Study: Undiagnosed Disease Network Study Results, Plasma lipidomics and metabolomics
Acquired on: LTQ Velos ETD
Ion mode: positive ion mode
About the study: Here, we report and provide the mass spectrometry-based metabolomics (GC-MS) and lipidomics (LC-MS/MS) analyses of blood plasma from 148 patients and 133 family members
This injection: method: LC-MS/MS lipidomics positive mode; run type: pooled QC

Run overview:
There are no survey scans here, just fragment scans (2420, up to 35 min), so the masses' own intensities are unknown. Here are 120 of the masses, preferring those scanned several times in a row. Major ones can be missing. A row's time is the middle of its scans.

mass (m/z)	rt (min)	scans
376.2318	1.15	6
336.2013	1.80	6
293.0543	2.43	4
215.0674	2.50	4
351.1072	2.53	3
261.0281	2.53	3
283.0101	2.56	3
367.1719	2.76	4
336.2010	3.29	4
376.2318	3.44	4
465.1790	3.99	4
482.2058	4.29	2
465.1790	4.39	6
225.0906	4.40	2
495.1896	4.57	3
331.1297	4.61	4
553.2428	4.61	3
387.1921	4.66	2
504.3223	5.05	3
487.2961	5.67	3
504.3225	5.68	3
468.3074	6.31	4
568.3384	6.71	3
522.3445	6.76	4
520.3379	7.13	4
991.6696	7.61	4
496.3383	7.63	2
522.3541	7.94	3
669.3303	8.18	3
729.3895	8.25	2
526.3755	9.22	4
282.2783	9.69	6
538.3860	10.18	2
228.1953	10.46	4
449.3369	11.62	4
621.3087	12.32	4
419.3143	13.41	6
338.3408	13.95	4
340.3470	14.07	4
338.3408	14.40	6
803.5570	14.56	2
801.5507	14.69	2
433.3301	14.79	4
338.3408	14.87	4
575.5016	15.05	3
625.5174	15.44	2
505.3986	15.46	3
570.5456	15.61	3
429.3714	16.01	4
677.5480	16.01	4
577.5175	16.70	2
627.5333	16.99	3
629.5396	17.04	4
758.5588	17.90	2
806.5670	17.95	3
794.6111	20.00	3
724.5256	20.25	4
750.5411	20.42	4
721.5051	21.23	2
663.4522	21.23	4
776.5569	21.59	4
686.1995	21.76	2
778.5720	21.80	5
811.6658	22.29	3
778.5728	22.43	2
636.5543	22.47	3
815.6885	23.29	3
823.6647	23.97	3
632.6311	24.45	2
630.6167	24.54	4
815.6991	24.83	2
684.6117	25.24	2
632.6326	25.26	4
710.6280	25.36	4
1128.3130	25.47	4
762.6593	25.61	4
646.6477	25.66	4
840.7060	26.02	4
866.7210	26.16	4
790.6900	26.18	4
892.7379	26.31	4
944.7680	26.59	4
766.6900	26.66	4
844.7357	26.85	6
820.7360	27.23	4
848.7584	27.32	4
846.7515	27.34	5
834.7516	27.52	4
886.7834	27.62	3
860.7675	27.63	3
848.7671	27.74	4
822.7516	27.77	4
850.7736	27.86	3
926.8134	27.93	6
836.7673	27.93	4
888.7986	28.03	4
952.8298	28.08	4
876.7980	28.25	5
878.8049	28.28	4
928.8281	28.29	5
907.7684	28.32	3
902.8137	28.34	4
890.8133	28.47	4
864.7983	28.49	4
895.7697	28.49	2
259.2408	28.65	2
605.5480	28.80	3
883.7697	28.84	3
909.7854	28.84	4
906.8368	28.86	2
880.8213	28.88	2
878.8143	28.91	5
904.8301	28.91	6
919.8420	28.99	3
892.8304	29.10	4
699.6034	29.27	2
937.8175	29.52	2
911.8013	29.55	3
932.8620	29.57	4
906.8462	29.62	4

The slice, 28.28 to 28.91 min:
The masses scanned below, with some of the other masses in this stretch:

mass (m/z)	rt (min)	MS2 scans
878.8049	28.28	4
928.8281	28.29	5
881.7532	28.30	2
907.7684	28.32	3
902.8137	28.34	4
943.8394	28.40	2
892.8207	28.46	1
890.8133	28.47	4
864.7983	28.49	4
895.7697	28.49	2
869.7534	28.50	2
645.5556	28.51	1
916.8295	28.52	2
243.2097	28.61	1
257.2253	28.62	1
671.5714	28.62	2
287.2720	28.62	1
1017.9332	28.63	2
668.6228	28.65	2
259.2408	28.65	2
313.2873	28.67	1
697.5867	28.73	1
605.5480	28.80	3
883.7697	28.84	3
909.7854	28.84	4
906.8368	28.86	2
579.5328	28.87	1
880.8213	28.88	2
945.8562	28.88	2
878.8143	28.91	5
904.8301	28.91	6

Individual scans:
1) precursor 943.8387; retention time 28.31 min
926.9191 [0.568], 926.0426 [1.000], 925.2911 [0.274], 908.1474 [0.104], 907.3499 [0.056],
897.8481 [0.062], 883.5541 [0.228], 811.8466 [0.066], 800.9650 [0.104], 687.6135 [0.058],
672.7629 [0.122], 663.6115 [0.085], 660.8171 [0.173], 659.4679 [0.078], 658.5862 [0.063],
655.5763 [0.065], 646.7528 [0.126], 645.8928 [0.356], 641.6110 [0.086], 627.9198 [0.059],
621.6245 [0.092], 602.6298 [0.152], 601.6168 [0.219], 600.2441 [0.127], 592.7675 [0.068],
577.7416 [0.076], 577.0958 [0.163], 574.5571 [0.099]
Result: Ion formula probably C59H111N2O6+. Another ion of the same compound would help confirm this.

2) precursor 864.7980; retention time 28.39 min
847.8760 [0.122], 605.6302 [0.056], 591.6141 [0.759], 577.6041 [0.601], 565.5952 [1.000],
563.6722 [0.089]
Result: The ion is C54H106NO6+. This scan alone may not settle the call.

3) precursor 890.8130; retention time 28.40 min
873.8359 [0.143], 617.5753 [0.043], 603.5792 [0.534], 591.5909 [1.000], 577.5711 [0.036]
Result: Ion formula probably C56H108NO6+.

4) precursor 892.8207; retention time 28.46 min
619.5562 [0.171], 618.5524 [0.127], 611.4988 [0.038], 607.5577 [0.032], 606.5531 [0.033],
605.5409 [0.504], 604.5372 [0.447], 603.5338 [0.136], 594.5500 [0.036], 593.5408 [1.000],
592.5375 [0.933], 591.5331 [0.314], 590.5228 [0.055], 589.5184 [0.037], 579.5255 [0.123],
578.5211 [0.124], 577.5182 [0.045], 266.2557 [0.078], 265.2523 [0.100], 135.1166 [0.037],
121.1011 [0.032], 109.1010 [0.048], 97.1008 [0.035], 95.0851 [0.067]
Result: Ion formula probably C56H108NO6+. What was isolated is the M+2 isotope of that ion.

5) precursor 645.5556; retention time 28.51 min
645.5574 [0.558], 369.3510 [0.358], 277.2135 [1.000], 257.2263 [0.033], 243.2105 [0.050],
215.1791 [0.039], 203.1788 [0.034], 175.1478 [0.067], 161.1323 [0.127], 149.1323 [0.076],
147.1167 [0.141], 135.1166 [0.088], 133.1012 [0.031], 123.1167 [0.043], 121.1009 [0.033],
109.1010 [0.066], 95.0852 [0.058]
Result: A weak lead: CE 16:1, C43H74O2, [M+Na]+.
Peak assignments: 95.0852 C7H11+; 109.1010 C8H13+; 123.1167 C9H15+; 135.1166 C10H15+; 147.1167 C11H15+; 149.1323 C11H17+; 161.1323 C12H17+; 175.1478 C13H19+; 243.2105 C18H27+; 277.2135 C16H30NaO2+; 369.3510 C27H45+; 645.5574 precursor

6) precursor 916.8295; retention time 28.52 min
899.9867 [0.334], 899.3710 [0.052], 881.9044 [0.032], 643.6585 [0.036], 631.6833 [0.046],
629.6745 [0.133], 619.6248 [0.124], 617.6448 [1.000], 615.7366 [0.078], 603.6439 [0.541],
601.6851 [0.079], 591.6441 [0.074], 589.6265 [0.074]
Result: The ion is C58H110NO6+. Class: Glycerolipids. This scan alone may not settle the call.
Peak assignments: 589.6265 C41H81O+; 591.6441 C41H83O+; 603.6439 C42H83O+

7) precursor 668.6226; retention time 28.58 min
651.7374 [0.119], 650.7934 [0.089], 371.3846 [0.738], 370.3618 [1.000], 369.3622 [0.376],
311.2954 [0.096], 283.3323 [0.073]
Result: Ion formula probably C45H80NO2+. What was isolated is the M+2 isotope of that ion.

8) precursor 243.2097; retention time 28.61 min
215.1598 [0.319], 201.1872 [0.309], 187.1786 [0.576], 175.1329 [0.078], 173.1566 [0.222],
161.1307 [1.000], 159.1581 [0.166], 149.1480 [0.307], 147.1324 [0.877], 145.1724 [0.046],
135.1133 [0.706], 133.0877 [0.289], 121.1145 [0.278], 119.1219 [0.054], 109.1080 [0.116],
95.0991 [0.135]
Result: The ion is C18H27+. This scan alone may not settle the call. Much of the strong signal is not assigned to this ion.

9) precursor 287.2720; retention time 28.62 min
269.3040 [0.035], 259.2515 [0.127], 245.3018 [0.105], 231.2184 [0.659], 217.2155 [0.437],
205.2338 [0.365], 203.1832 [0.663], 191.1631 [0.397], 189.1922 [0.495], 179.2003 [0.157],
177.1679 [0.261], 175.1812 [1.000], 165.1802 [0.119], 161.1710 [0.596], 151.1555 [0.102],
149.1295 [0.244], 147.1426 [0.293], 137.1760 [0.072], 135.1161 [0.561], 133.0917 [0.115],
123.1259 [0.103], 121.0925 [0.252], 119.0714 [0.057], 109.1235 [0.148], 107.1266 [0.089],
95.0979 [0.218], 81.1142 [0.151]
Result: The ion is C21H35+. This scan alone may not settle the call. Much of the strong signal is not assigned to this ion.

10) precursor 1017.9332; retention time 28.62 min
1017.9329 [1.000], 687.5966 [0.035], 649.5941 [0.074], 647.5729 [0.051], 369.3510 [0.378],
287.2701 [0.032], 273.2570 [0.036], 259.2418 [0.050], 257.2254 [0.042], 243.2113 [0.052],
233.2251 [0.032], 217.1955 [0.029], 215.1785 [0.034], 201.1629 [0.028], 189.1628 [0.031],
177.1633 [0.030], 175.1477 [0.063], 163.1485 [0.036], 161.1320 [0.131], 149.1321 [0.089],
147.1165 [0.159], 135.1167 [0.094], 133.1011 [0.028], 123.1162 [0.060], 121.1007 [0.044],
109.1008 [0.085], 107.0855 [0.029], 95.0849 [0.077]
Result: By mass alone: 163.1485 C12H19+, 161.1320 C12H17+, 149.1321 C11H17+, 147.1165 C11H15+, 135.1167 C10H15+, 133.1011 C10H13+, 123.1162 C9H15+, 121.1007 C9H13+, 109.1008 C8H13+, 107.0855 C8H11+, 95.0849 C7H11+. Formula: undetermined. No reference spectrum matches.

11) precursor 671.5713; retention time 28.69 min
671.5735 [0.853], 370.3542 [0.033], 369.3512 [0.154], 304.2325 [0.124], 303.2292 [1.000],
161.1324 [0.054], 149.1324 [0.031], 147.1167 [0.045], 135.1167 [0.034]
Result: A weak lead: CE 18:2, C45H76O2, [M+Na]+.
Peak assignments: 147.1167 C11H15+; 161.1324 C12H17+; 303.2292 C18H32NaO2+; 369.3512 C27H45+; 671.5735 precursor

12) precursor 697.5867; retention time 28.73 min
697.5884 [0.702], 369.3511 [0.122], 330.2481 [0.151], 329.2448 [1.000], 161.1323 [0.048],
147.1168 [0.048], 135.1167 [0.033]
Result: C47H78NaO2+; most likely C47H78O2 as [M+Na]+. No structure assigned. Class: Steroids and steroid derivatives.
Peak assignments: 147.1168 C11H15+; 161.1323 C12H17+; 329.2448 C20H34NaO2+; 369.3511 C27H45+; 697.5884 precursor

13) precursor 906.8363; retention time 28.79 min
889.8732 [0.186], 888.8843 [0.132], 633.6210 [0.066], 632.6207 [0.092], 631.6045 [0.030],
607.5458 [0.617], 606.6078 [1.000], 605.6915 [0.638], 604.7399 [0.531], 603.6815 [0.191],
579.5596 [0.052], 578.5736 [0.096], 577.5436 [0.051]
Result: Ion formula probably C57H110NO6+. What was isolated is the M+2 isotope of that ion.

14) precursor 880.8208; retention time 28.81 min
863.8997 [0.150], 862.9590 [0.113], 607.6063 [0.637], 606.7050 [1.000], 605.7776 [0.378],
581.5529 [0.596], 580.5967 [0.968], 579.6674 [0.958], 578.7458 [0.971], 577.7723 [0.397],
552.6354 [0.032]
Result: Ion formula probably C55H108NO6+. What was isolated is the M+2 isotope of that ion.

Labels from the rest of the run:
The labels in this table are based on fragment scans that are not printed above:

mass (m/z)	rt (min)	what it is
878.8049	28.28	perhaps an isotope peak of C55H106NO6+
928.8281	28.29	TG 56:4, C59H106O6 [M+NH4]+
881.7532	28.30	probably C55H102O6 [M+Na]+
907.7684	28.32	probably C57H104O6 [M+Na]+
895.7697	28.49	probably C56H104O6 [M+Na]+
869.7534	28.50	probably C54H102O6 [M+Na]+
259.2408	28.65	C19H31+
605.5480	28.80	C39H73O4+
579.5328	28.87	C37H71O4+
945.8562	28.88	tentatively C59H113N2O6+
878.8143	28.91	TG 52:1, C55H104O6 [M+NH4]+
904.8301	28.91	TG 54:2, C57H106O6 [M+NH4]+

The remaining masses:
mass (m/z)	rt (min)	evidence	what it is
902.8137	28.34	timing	probably [M+NH4]+ of the molecule that gives 907.7684 (C57H104O6)
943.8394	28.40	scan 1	tentatively C59H111N2O6+
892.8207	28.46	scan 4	perhaps an isotope peak of C56H108NO6+
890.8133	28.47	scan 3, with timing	probably [M+NH4]+ of the molecule that gives 895.7697 (C56H104O6)
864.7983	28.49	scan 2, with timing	probably [M+NH4]+ of the molecule that gives 869.7534 (C54H102O6)
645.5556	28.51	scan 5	tentatively CE 16:1, C43H74O2 [M+Na]+
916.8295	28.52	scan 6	probably C58H110NO6+
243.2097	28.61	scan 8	probably C18H27+ (the spectrum may be mixed)
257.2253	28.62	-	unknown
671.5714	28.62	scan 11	tentatively CE 18:2, C45H76O2 [M+Na]+
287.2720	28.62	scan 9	probably C21H35+ (the spectrum may be mixed)
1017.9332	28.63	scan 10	unknown
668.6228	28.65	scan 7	perhaps an isotope peak of C45H80NO2+
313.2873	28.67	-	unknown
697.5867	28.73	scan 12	probably C47H78O2 [M+Na]+
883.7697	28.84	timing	probably [M+Na]+ of the molecule that gives 878.8143 (TG 52:1)
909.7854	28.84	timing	probably [M+Na]+ of the molecule that gives 904.8301 (TG 54:2)
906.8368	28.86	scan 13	perhaps an isotope peak of C57H110NO6+
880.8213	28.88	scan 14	perhaps an isotope peak of C55H108NO6+

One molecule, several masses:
- At 28.32 min, 2 masses probably come from one molecule, C57H104O6: 907.7684 [M+Na]+ and 902.8137 [M+NH4]+.
- At 28.49 min, 2 masses probably come from one molecule, C56H104O6: 895.7697 [M+Na]+ and 890.8133 [M+NH4]+.
- At 28.50 min, 2 masses probably come from one molecule, C54H102O6: 869.7534 [M+Na]+ and 864.7983 [M+NH4]+.
- At 28.91 min, 2 masses probably come from one molecule, TG 52:1 (C55H104O6): 878.8143 [M+NH4]+ and 883.7697 [M+Na]+.
- At 28.91 min, 2 masses probably come from one molecule, TG 54:2 (C57H106O6): 904.8301 [M+NH4]+ and 909.7854 [M+Na]+.